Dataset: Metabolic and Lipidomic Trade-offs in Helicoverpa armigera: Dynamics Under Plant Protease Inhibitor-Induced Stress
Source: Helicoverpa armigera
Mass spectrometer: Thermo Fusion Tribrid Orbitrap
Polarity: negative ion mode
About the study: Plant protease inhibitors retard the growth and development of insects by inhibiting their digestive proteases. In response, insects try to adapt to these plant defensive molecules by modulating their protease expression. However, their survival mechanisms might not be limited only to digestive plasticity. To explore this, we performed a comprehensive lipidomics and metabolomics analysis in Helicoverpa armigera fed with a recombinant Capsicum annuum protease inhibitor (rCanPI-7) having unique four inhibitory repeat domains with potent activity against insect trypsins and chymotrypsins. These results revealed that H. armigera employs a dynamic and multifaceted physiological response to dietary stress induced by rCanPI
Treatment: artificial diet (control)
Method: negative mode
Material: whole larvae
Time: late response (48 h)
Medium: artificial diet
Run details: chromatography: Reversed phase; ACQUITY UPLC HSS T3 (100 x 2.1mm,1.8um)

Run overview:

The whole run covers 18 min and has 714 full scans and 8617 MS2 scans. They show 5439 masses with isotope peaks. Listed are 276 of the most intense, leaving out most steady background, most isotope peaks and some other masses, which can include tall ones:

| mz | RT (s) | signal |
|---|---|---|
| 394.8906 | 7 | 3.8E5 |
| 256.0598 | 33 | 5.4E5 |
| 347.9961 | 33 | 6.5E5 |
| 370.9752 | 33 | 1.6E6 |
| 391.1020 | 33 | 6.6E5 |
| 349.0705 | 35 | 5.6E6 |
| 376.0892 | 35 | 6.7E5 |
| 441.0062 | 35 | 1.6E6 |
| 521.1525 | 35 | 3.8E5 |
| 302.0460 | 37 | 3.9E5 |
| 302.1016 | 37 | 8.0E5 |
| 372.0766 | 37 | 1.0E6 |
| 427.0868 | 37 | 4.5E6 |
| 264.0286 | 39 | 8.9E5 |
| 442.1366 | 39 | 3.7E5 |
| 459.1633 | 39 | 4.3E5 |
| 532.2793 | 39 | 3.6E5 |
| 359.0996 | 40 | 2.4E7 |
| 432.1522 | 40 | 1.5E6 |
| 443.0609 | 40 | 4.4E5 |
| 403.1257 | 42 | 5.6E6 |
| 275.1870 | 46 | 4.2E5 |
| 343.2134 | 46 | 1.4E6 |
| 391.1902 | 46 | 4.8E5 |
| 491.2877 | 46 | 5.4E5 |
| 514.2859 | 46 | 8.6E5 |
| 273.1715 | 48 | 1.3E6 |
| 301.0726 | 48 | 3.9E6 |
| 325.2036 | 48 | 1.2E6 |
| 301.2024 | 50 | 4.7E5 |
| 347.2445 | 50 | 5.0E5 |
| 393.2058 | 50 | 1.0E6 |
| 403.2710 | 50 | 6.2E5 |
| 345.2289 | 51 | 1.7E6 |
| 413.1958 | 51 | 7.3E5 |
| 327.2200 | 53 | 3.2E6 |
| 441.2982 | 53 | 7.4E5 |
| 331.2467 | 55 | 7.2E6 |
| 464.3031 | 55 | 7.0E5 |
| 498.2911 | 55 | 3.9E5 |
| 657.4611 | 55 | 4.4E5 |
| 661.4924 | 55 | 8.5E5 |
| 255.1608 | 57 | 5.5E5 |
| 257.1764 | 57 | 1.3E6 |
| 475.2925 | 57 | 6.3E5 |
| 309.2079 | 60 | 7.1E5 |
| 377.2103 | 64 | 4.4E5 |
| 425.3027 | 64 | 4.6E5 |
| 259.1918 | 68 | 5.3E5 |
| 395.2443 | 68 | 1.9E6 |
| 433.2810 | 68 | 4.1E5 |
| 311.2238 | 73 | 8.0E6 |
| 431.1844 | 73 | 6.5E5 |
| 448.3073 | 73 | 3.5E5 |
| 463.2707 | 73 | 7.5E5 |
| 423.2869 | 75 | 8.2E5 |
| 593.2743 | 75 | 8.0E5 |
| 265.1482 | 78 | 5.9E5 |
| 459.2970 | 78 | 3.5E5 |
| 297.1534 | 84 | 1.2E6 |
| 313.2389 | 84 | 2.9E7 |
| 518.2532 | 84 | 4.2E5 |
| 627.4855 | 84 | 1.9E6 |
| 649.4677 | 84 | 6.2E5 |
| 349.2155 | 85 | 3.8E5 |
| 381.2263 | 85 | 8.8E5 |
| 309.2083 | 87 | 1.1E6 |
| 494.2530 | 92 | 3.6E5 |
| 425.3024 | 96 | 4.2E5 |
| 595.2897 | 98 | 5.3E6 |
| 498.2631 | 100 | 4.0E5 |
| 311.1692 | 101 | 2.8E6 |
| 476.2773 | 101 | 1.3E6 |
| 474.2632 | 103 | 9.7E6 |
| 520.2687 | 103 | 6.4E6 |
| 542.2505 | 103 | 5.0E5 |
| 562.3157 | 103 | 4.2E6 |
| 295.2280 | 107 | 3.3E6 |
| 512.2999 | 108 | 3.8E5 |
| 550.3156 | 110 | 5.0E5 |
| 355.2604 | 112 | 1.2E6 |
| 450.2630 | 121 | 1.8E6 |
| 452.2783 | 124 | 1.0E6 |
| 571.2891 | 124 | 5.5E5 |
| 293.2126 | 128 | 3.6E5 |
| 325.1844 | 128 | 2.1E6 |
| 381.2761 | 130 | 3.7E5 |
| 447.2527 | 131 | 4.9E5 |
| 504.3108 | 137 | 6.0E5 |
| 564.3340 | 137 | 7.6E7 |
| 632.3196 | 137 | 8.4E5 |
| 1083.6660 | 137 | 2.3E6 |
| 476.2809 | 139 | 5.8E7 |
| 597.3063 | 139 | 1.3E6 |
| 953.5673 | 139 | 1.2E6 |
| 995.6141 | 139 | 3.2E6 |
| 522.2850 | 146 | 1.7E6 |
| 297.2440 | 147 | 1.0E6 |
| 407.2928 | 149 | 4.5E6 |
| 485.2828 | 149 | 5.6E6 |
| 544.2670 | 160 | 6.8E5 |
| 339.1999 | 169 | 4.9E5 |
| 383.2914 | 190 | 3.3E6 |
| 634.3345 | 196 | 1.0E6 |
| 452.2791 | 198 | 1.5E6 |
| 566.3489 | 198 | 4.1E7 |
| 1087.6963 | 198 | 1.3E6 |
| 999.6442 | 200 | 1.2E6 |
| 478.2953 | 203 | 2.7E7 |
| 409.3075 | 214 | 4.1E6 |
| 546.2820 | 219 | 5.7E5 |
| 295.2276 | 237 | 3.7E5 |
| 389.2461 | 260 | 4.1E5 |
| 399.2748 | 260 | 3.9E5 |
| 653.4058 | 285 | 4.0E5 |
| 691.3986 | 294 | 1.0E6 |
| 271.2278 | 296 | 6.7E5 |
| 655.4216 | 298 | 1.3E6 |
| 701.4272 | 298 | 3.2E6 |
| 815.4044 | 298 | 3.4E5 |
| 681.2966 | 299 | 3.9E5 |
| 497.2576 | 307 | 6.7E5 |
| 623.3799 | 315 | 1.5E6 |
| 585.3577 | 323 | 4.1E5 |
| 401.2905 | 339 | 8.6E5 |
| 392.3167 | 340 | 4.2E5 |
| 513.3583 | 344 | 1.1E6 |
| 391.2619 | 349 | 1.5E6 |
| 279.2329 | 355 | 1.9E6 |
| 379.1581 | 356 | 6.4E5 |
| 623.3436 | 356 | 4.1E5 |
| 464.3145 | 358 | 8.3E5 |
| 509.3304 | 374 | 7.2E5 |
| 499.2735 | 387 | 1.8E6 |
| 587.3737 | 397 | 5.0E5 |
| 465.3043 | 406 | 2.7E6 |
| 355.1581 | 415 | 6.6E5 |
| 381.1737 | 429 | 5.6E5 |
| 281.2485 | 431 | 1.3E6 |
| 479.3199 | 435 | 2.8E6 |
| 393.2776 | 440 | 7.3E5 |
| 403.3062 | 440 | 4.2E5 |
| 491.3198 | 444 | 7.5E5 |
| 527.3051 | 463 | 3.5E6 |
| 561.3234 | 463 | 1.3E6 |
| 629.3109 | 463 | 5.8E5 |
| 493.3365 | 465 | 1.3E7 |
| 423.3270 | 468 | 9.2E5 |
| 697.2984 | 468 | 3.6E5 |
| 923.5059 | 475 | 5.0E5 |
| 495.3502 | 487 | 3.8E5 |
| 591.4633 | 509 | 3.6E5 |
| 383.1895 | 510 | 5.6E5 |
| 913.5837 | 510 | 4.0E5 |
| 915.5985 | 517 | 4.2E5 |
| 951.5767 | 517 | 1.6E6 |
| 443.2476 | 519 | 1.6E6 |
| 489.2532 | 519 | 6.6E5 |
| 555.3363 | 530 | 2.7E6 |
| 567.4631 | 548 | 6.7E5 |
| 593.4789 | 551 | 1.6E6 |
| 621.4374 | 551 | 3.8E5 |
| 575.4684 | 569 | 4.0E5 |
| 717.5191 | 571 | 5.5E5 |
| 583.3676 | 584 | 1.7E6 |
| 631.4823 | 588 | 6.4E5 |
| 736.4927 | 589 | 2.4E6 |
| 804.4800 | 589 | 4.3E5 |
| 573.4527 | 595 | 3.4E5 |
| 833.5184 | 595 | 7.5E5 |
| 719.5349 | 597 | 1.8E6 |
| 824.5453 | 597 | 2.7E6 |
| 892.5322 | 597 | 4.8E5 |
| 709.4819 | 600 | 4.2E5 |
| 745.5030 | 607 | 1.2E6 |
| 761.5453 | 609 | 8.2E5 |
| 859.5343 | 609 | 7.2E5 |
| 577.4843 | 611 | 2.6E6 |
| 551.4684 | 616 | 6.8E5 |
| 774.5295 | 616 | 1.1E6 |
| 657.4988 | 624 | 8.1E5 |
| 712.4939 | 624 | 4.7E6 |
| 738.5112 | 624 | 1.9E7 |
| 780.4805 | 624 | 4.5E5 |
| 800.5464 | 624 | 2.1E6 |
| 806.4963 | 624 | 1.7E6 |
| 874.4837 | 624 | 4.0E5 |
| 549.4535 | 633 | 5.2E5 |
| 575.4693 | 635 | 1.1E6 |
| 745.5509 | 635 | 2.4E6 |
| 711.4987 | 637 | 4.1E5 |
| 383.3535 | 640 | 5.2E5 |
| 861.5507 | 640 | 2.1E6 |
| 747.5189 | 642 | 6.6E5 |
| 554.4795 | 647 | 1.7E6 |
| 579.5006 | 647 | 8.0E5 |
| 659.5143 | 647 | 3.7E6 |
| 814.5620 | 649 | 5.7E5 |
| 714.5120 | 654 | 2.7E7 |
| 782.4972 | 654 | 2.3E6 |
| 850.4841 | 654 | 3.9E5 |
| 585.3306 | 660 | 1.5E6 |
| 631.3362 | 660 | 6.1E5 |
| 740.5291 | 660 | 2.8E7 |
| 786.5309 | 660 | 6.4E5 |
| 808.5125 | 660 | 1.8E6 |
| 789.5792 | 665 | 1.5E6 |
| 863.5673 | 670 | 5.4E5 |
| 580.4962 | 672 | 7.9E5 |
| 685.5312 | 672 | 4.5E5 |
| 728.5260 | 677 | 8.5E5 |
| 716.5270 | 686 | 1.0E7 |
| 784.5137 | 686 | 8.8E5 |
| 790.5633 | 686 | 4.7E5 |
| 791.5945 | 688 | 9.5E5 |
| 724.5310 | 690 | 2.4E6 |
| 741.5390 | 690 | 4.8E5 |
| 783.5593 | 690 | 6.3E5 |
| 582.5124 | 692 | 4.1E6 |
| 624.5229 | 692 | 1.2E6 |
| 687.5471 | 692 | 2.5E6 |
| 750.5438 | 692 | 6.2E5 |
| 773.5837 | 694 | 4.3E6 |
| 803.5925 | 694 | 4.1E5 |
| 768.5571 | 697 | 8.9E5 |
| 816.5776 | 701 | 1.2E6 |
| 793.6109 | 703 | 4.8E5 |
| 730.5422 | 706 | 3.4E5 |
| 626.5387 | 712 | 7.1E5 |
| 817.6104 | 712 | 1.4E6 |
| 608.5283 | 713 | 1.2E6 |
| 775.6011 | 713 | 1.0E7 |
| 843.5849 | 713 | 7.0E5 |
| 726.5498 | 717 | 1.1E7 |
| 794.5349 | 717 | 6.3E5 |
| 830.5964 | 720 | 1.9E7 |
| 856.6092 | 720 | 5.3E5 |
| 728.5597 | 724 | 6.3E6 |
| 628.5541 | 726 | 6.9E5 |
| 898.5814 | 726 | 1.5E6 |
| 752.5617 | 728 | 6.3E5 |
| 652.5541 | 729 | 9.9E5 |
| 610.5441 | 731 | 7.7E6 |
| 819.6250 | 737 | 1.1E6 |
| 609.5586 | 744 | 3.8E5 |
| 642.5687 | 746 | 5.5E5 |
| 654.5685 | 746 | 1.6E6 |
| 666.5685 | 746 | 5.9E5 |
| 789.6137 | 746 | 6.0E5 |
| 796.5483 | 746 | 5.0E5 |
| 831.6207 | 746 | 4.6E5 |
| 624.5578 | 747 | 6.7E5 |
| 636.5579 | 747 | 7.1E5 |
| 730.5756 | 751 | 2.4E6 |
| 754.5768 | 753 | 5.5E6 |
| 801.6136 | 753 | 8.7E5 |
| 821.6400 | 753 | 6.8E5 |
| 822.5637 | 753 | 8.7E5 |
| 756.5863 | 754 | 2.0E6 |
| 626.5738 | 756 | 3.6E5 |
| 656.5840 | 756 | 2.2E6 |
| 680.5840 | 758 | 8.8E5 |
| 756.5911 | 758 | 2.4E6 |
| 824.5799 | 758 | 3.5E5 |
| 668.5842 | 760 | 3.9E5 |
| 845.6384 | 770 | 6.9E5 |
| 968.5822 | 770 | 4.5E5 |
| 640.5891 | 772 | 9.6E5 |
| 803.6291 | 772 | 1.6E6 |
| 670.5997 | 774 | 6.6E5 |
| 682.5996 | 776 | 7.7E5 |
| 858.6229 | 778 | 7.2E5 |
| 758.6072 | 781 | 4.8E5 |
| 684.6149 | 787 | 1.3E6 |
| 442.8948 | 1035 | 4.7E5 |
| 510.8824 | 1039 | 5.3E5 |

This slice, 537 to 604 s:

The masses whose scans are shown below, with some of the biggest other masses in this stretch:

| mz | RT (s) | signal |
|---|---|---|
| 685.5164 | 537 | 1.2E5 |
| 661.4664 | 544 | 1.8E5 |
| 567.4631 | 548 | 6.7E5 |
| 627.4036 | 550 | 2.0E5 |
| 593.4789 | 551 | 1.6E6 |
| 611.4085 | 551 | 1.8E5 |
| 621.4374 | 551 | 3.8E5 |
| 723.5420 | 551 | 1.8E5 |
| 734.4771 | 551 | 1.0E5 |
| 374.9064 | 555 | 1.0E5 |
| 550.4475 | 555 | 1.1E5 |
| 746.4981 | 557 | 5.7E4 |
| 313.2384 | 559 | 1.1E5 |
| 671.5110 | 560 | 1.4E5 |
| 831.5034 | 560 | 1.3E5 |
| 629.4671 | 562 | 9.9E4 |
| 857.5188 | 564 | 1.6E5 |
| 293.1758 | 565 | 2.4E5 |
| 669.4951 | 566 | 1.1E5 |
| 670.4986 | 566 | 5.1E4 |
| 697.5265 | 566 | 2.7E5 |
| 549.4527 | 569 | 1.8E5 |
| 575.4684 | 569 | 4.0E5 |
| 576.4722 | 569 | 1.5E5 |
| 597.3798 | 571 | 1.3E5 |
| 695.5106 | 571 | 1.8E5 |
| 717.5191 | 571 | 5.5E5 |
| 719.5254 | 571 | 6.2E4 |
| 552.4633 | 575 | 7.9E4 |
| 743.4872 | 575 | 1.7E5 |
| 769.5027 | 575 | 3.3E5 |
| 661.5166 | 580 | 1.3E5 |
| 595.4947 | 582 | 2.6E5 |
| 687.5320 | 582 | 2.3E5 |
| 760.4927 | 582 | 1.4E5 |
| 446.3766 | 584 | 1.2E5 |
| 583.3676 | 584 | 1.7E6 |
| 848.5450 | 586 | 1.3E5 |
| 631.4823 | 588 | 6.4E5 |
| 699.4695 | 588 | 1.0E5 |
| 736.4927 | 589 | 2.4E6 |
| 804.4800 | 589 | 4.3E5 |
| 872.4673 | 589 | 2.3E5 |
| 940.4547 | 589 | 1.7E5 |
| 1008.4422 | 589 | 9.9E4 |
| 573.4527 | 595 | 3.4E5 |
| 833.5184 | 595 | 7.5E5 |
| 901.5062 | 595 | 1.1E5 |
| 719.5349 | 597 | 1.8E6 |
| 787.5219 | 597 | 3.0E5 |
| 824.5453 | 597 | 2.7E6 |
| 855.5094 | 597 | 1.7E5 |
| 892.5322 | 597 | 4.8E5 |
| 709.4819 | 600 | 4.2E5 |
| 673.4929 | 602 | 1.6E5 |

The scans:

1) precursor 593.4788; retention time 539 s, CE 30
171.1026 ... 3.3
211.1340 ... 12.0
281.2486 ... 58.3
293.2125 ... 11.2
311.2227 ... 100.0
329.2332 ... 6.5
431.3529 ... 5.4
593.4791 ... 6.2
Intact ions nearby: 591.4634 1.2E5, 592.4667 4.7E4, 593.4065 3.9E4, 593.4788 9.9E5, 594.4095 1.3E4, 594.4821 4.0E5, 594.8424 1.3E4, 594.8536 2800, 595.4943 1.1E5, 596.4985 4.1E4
The ion is C36H65O6-.
Peak assignments:
211.1340 C12H19O3-
281.2486 C18H33O2-
293.2125 C18H29O3-
311.2227 C18H31O4-
329.2332 C18H33O5-
431.3529 C28H47O3-
593.4791 C36H65O6- (precursor)

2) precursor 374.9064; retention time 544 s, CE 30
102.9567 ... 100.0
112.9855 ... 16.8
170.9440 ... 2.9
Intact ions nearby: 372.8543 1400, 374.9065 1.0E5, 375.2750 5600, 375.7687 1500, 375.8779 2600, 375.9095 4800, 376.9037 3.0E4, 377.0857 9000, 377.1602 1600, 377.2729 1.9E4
Likely salt cluster ion: C5H5O10ClNa5-.

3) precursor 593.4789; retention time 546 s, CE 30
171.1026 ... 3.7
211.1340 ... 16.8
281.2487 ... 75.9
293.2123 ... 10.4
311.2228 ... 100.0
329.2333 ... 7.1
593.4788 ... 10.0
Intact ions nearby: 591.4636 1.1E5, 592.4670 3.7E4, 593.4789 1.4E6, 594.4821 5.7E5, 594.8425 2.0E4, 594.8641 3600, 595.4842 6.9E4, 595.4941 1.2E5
The ion is C36H65O6-. Likely class: Fatty Acyls.
Peak assignments:
211.1340 C12H19O3-
281.2487 C18H33O2-
293.2123 C18H29O3-
311.2228 C18H31O4-
329.2333 C18H33O5-
593.4788 C36H65O6- (precursor)

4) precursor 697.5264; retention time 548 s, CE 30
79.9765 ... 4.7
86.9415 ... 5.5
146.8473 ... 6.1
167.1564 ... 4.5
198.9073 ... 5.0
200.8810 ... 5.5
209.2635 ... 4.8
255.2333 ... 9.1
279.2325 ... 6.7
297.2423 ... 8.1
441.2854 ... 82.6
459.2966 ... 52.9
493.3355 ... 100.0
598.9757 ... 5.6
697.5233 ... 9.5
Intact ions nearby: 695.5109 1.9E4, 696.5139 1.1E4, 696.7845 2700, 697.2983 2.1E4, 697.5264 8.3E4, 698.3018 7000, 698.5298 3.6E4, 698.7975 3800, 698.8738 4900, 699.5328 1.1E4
Best ion formula, uncertain: C40H73O9-.
Peak assignments:
255.2333 C16H31O2-
279.2325 C18H31O2-
297.2423 C18H33O3-
441.2854 C24H41O7-
459.2966 C24H43O8-
493.3355 C25H49O9-
697.5233 C40H73O9- (precursor)
Chance of each structure for C40H74O9 [M-H]-:
0.09 CCCCCCCCCCCCCCCC(=O)OCC1OC(OC(C)CCCCCCC=CCCCCCCCC(=O)O)C(O)C(O)C1O (in silico)
0.04 CCCCCCCCCCCCCCCC(=O)OC1C(OC(C)CCCCCCC=CCCCCCCCC(=O)O)OC(CO)C(O)C1O (in silico)
0.87 other

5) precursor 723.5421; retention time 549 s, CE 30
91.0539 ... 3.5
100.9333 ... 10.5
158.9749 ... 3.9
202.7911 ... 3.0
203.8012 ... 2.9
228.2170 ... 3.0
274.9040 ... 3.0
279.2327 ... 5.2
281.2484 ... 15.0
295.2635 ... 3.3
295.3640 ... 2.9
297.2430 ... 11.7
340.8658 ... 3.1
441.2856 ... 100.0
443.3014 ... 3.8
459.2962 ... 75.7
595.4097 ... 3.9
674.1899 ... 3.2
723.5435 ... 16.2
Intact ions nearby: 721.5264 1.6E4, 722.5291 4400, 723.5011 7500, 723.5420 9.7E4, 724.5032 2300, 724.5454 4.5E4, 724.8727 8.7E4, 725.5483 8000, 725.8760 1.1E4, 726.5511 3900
Ion C42H75O9-, likely [M-H]- of C42H76O9; structure open.
Peak assignments:
279.2327 C18H31O2-
281.2484 C18H33O2-
297.2430 C18H33O3-
441.2856 C24H41O7-
459.2962 C24H43O8-
723.5435 C42H75O9- (precursor)
Chance of each structure for C42H76O9 [M-H]-:
0.07 CCCCCCCCC=CCCCCCCCC(=O)OCC1OC(OCCCCCCCCC=CCCCCCCCC(=O)O)C(O)C(O)C1O (in silico)
0.04 CCCCCCCCC=CCCCCCCCC(=O)OCC1OC(OC(C)CCCCCCC=CCCCCCCCC(=O)O)C(O)C(O)C1O (in silico)
0.89 other

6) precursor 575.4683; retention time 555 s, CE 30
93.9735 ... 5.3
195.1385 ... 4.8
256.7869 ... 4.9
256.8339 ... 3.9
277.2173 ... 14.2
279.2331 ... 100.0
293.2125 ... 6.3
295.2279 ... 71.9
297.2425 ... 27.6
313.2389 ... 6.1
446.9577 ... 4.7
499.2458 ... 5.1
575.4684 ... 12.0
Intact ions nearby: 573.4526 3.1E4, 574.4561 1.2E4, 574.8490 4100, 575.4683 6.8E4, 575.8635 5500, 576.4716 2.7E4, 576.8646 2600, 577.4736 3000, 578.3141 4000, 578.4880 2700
The ion is C36H63O5-. Likely class: Fatty Acyls.
Peak assignments:
195.1385 C12H19O2-
277.2173 C18H29O2-
279.2331 C18H31O2-
293.2125 C18H29O3-
295.2279 C18H31O3-
297.2425 C18H33O3-
313.2389 C18H33O4-
575.4684 C36H63O5- (precursor)

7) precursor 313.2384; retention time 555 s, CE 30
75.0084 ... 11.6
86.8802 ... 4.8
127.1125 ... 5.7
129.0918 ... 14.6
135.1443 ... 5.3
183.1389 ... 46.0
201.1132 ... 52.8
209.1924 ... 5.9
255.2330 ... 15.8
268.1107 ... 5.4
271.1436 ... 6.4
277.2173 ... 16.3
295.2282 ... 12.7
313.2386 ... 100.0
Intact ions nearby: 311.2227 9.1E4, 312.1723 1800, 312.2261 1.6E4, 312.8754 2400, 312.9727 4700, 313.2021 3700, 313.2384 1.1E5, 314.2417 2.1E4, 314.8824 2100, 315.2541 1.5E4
The ion is C18H33O4-. Likely class: Fatty Acyls. May be an in-source fragment.
Peak assignments:
75.0084 C2H3O3-
127.1125 C8H15O-
129.0918 C7H13O2-
183.1389 C11H19O2-
201.1132 C10H17O4-
209.1924 C14H25O-
255.2330 C16H31O2- loss of C2H2O2
277.2173 C18H29O2- loss of 2 H2O
295.2282 C18H31O3- loss of H2O
313.2386 C18H33O4- (precursor)

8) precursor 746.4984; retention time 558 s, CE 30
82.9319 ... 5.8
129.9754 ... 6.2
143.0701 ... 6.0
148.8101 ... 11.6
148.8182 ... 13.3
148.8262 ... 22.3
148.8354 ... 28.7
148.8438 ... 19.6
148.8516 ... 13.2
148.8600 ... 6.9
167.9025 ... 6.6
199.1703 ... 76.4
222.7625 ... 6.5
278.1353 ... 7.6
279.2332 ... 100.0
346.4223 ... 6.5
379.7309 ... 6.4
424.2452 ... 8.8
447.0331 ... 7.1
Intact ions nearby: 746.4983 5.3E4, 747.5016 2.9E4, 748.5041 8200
Ion C39H73NO10P-, likely [M+HCOO]- of C38H72NO8P; structure open.
Peak assignments:
199.1703 C12H23O2-
279.2332 C18H31O2-
424.2452 C19H39NO7P-

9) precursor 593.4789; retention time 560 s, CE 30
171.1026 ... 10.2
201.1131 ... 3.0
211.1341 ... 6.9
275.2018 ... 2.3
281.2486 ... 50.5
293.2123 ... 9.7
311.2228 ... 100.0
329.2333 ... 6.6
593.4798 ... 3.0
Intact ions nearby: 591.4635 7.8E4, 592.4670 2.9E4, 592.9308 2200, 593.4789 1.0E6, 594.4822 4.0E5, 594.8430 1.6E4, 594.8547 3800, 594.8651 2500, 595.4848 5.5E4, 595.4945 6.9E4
The ion is C36H65O6-. Likely class: Fatty Acyls.
Peak assignments:
171.1026 C9H15O3-
211.1341 C12H19O3-
281.2486 C18H33O2-
293.2123 C18H29O3-
311.2228 C18H31O4-
329.2333 C18H33O5-
593.4798 C36H65O6- (precursor)

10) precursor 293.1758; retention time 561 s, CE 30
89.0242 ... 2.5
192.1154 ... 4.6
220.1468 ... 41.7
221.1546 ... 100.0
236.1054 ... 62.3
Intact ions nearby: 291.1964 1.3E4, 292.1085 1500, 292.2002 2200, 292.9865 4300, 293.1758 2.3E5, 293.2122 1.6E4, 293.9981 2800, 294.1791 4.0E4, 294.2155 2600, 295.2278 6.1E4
Formula only (level 4): ion C17H25O4-; adduct uncertain.
Peak assignments:
220.1468 C14H20O2-•
221.1546 C14H21O2- loss of C3H4O2
236.1054 C13H16O4-•

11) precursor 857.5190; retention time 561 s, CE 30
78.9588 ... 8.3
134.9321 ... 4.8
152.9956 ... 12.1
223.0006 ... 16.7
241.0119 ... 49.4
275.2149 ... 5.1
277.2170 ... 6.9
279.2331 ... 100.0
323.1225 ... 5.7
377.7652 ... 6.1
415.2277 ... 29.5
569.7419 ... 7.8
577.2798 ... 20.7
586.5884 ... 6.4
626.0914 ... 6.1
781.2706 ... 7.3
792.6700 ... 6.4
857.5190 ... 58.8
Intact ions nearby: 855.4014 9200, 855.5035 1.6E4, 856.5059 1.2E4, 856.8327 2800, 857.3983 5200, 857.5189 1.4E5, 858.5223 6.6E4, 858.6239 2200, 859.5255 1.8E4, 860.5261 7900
Level 3: PI 18:2_18:2 | C45H79O13P | [M-H]-.
Peak assignments:
78.9588 O3P-
152.9956 C3H6O5P-
223.0006 C6H8O7P-
241.0119 C6H10O8P-
277.2170 C18H29O2-
279.2331 C18H31O2-
577.2798 C27H46O11P-
857.5190 C45H78O13P- (precursor)

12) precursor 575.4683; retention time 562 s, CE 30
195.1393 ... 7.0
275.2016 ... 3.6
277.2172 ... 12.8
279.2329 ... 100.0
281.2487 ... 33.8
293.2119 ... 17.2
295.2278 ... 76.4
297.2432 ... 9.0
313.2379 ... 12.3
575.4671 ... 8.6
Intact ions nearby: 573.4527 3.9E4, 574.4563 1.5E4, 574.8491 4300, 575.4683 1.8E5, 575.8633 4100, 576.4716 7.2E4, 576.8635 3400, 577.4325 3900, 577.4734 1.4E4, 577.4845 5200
The ion is C36H63O5-. Likely class: Fatty Acyls.
Peak assignments:
195.1393 C12H19O2-
277.2172 C18H29O2-
279.2329 C18H31O2-
281.2487 C18H33O2-
293.2119 C18H29O3-
295.2278 C18H31O3-
297.2432 C18H33O3-
313.2379 C18H33O4-
575.4671 C36H63O5- (precursor)

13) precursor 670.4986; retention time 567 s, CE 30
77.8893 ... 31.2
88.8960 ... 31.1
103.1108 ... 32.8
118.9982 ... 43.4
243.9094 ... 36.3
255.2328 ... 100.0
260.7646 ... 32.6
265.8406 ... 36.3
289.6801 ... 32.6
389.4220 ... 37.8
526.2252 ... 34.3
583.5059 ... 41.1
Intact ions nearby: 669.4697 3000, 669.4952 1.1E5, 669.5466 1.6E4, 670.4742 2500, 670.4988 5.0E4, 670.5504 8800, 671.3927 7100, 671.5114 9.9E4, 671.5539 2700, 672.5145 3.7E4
Best ion formula, uncertain: C38H69O9-. The selected precursor is its M+1 isotope peak.

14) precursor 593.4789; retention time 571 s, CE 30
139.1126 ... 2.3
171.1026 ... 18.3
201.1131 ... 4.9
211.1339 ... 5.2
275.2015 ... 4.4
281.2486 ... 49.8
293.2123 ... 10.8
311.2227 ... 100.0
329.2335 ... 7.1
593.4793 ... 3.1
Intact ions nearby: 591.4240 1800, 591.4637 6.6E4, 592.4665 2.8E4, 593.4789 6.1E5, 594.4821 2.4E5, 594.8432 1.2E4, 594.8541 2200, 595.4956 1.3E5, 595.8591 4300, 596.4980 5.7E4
The ion is C36H65O6-. Likely class: Fatty Acyls.
Peak assignments:
171.1026 C9H15O3-
201.1131 C10H17O4-
211.1339 C12H19O3-
275.2015 C18H27O2-
281.2486 C18H33O2-
293.2123 C18H29O3-
311.2227 C18H31O4-
329.2335 C18H33O5-
593.4793 C36H65O6- (precursor)

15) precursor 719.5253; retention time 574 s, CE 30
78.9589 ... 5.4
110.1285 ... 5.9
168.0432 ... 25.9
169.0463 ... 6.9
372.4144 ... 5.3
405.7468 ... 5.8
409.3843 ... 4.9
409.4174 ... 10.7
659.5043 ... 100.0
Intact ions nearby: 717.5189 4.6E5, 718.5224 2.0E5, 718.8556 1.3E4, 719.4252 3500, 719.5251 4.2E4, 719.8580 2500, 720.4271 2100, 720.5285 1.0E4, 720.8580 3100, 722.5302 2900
Best ion formula, uncertain: C38H74N2O8P-. The selected precursor is its M+2 isotope peak.

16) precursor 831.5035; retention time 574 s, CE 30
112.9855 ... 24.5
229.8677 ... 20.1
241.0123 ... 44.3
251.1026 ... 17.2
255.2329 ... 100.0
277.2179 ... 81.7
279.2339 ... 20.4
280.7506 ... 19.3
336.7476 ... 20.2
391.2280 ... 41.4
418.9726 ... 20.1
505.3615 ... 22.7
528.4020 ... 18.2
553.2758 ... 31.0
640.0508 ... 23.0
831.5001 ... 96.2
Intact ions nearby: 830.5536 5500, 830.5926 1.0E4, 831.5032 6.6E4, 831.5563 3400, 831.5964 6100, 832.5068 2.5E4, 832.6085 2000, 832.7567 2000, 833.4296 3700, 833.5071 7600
Lipid: PI 16:0_18:3 (C43H77O13P, [M-H]-).
Peak assignments:
241.0123 C6H10O8P-
255.2329 C16H31O2-
277.2179 C18H29O2-
279.2339 C18H31O2-
553.2758 C25H46O11P-
831.5001 C43H76O13P- (precursor)

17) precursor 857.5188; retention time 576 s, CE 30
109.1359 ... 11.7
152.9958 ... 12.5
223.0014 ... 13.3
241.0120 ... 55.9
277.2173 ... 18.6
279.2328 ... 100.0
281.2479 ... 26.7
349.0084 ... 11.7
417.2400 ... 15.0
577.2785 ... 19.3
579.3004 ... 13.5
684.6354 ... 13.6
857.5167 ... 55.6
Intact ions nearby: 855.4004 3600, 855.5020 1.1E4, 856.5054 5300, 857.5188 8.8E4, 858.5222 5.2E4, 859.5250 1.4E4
[M-H]- of PI 18:2_18:2, C45H79O13P (rule-based lipid annotation). Chain lengths come from the fragments; sn-positions and double-bond positions are open.
Peak assignments:
152.9958 C3H6O5P-
223.0014 C6H8O7P-
241.0120 C6H10O8P-
277.2173 C18H29O2-
279.2328 C18H31O2-
281.2479 C18H33O2-
417.2400 C21H38O6P-
577.2785 C27H46O11P-
857.5167 C45H78O13P- (precursor)

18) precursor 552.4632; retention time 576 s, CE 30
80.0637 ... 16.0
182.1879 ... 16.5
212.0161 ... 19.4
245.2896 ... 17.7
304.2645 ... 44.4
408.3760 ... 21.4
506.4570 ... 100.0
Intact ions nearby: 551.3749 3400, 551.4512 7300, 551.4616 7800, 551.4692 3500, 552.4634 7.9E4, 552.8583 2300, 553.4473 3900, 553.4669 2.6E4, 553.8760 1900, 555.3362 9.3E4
Best ion formula, uncertain: C33H62NO5-.
Peak assignments:
304.2645 C20H34NO-
408.3760 C30H48-•
506.4570 C32H60NO3- loss of CH2O2

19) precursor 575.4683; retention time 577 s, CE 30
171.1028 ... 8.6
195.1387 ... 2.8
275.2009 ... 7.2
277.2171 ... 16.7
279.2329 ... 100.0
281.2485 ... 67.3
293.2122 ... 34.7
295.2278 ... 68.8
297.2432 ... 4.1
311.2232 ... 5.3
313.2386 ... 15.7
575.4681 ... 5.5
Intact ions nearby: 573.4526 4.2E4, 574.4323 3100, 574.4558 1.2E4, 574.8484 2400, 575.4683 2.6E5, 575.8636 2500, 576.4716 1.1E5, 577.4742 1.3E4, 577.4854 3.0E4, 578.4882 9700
The ion is C36H63O5-. Likely class: Fatty Acyls.
Peak assignments:
171.1028 C9H15O3-
275.2009 C18H27O2-
277.2171 C18H29O2-
279.2329 C18H31O2-
281.2485 C18H33O2-
293.2122 C18H29O3-
295.2278 C18H31O3-
297.2432 C18H33O3-
311.2232 C18H31O4-
313.2386 C18H33O4-
575.4681 C36H63O5- (precursor)

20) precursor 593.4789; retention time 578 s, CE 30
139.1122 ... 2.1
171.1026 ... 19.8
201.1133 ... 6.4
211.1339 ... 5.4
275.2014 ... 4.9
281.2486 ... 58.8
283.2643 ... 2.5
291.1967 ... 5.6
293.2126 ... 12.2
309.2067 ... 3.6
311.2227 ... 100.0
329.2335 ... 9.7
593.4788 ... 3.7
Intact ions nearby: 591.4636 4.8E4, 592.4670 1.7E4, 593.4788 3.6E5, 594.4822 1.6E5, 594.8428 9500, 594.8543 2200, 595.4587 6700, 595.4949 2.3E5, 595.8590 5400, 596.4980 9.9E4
The ion is C36H65O6-.
Peak assignments:
171.1026 C9H15O3-
201.1133 C10H17O4-
211.1339 C12H19O3-
275.2014 C18H27O2-
281.2486 C18H33O2-
291.1967 C18H27O3-
293.2126 C18H29O3-
311.2227 C18H31O4-
329.2335 C18H33O5-
593.4788 C36H65O6- (precursor)

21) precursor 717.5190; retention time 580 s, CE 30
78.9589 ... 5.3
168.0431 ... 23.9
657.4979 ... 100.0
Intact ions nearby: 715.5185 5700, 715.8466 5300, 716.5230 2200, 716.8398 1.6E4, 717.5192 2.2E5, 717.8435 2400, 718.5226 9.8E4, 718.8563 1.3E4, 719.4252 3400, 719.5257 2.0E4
Level 3: SM 32:2;O2 | C37H73N2O6P | [M+HCOO]-. Sum composition; the individual chains are not resolved.
Peak assignments:
78.9589 O3P-
168.0431 C4H11NO4P-
657.4979 C36H70N2O6P- loss of C2H4O2

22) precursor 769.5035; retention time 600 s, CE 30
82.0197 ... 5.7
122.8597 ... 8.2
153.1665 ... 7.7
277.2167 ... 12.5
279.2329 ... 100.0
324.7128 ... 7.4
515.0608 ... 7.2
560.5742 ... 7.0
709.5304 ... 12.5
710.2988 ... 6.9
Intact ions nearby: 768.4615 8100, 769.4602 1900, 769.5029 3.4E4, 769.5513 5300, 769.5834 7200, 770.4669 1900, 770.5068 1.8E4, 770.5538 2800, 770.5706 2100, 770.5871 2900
Best ion formula, uncertain: C42H74O10P-.
Peak assignments:
277.2167 C18H29O2-
279.2329 C18H31O2-

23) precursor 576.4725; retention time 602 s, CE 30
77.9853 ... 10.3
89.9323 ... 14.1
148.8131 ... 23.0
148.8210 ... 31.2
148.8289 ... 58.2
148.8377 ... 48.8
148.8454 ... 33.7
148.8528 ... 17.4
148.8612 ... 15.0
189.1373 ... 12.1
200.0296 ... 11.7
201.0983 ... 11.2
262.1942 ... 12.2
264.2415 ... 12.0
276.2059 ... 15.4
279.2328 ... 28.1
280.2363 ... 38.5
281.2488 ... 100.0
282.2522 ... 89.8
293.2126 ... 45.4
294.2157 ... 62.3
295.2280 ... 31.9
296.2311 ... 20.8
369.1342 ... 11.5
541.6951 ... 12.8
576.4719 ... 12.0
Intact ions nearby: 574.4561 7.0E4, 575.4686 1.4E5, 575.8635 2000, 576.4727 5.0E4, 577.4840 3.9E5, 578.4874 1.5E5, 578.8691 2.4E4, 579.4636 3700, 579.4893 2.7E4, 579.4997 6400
Best ion formula, uncertain: C36H63O5-. The selected precursor is its M+1 isotope peak.

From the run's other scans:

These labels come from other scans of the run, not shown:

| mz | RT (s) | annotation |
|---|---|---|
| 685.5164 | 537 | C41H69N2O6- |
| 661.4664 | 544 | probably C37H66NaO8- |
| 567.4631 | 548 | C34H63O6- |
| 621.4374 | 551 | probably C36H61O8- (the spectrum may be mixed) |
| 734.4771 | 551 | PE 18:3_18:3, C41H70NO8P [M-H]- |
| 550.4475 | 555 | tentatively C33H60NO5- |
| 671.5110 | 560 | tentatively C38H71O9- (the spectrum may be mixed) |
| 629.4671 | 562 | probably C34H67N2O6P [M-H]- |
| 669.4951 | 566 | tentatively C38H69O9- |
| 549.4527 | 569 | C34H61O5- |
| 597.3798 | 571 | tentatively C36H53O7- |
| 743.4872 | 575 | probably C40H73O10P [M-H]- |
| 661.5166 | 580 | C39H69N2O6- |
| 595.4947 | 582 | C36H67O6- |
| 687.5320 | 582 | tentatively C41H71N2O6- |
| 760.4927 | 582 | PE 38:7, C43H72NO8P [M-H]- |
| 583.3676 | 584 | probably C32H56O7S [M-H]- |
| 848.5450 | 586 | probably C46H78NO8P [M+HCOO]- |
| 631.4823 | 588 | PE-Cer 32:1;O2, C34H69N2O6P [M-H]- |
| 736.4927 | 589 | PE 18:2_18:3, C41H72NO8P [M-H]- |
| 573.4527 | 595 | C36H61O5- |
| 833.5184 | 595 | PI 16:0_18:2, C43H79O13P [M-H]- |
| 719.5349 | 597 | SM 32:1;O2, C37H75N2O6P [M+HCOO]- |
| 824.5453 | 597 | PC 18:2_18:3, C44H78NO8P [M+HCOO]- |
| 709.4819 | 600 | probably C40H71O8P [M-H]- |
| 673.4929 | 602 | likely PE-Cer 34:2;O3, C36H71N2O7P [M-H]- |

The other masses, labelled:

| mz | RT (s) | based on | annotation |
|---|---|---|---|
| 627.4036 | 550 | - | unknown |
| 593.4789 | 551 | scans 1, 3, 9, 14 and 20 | C36H65O6- |
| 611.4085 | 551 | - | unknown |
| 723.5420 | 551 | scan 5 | probably C42H76O9 [M-H]- |
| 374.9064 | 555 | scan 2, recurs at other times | probably a salt cluster ion (perhaps background, or a peak's tail) |
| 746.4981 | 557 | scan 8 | probably C38H72NO8P [M+HCOO]- |
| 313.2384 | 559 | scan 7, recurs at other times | C18H33O4- (perhaps background, or a peak's tail) |
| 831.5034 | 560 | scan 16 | PI 16:0_18:3, C43H77O13P [M-H]- |
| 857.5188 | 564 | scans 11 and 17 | PI 18:2_18:2, C45H79O13P [M-H]- |
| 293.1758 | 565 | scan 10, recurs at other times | C17H25O4- (perhaps background, or a peak's tail) |
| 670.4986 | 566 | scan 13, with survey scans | probably an isotope peak of 669.4951 |
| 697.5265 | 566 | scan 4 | tentatively C40H73O9- |
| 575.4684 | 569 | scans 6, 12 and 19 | C36H63O5- |
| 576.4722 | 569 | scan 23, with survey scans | probably an isotope peak of 575.4684 |
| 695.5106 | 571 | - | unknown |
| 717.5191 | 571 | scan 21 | SM 32:2;O2, C37H73N2O6P [M+HCOO]- |
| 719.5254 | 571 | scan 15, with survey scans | probably an isotope peak of 717.5191 |
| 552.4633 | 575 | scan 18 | tentatively C33H62NO5- |
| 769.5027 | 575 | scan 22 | tentatively C42H74O10P- |
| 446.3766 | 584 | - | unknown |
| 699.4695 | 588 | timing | probably [M-H+HCOONa]- of the molecule that gives 631.4823 (PE-Cer 32:1;O2) |
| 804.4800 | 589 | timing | probably [M-H+HCOONa]- of the molecule that gives 736.4927 (PE 18:2_18:3) |
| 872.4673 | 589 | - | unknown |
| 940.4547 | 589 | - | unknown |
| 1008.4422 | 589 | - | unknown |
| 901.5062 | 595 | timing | probably [M-H+HCOONa]- of the molecule that gives 833.5184 (PI 16:0_18:2) |
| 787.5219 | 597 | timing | probably [M+HCOO+HCOONa]- of the molecule that gives 719.5349 (SM 32:1;O2) |
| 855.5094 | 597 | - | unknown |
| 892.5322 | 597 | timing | probably [M+HCOO+HCOONa]- of the molecule that gives 824.5453 (PC 18:2_18:3) |

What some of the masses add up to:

- At 588 s, 2 masses probably come from one molecule, PE-Cer 32:1;O2 (C34H69N2O6P): 631.4823 [M-H]- and 699.4695 [M-H+HCOONa]-.
- At 589 s, 2 masses probably come from one molecule, PE 18:2_18:3 (C41H72NO8P): 736.4927 [M-H]- and 804.4800 [M-H+HCOONa]-.
- At 595 s, 2 masses probably come from one molecule, PI 16:0_18:2 (C43H79O13P): 833.5184 [M-H]- and 901.5062 [M-H+HCOONa]-.
- At 597 s, 2 masses probably come from one molecule, PC 18:2_18:3 (C44H78NO8P): 824.5453 [M+HCOO]- and 892.5322 [M+HCOO+HCOONa]-.
- At 597 s, 2 masses probably come from one molecule, SM 32:1;O2 (C37H75N2O6P): 719.5349 [M+HCOO]- and 787.5219 [M+HCOO+HCOONa]-.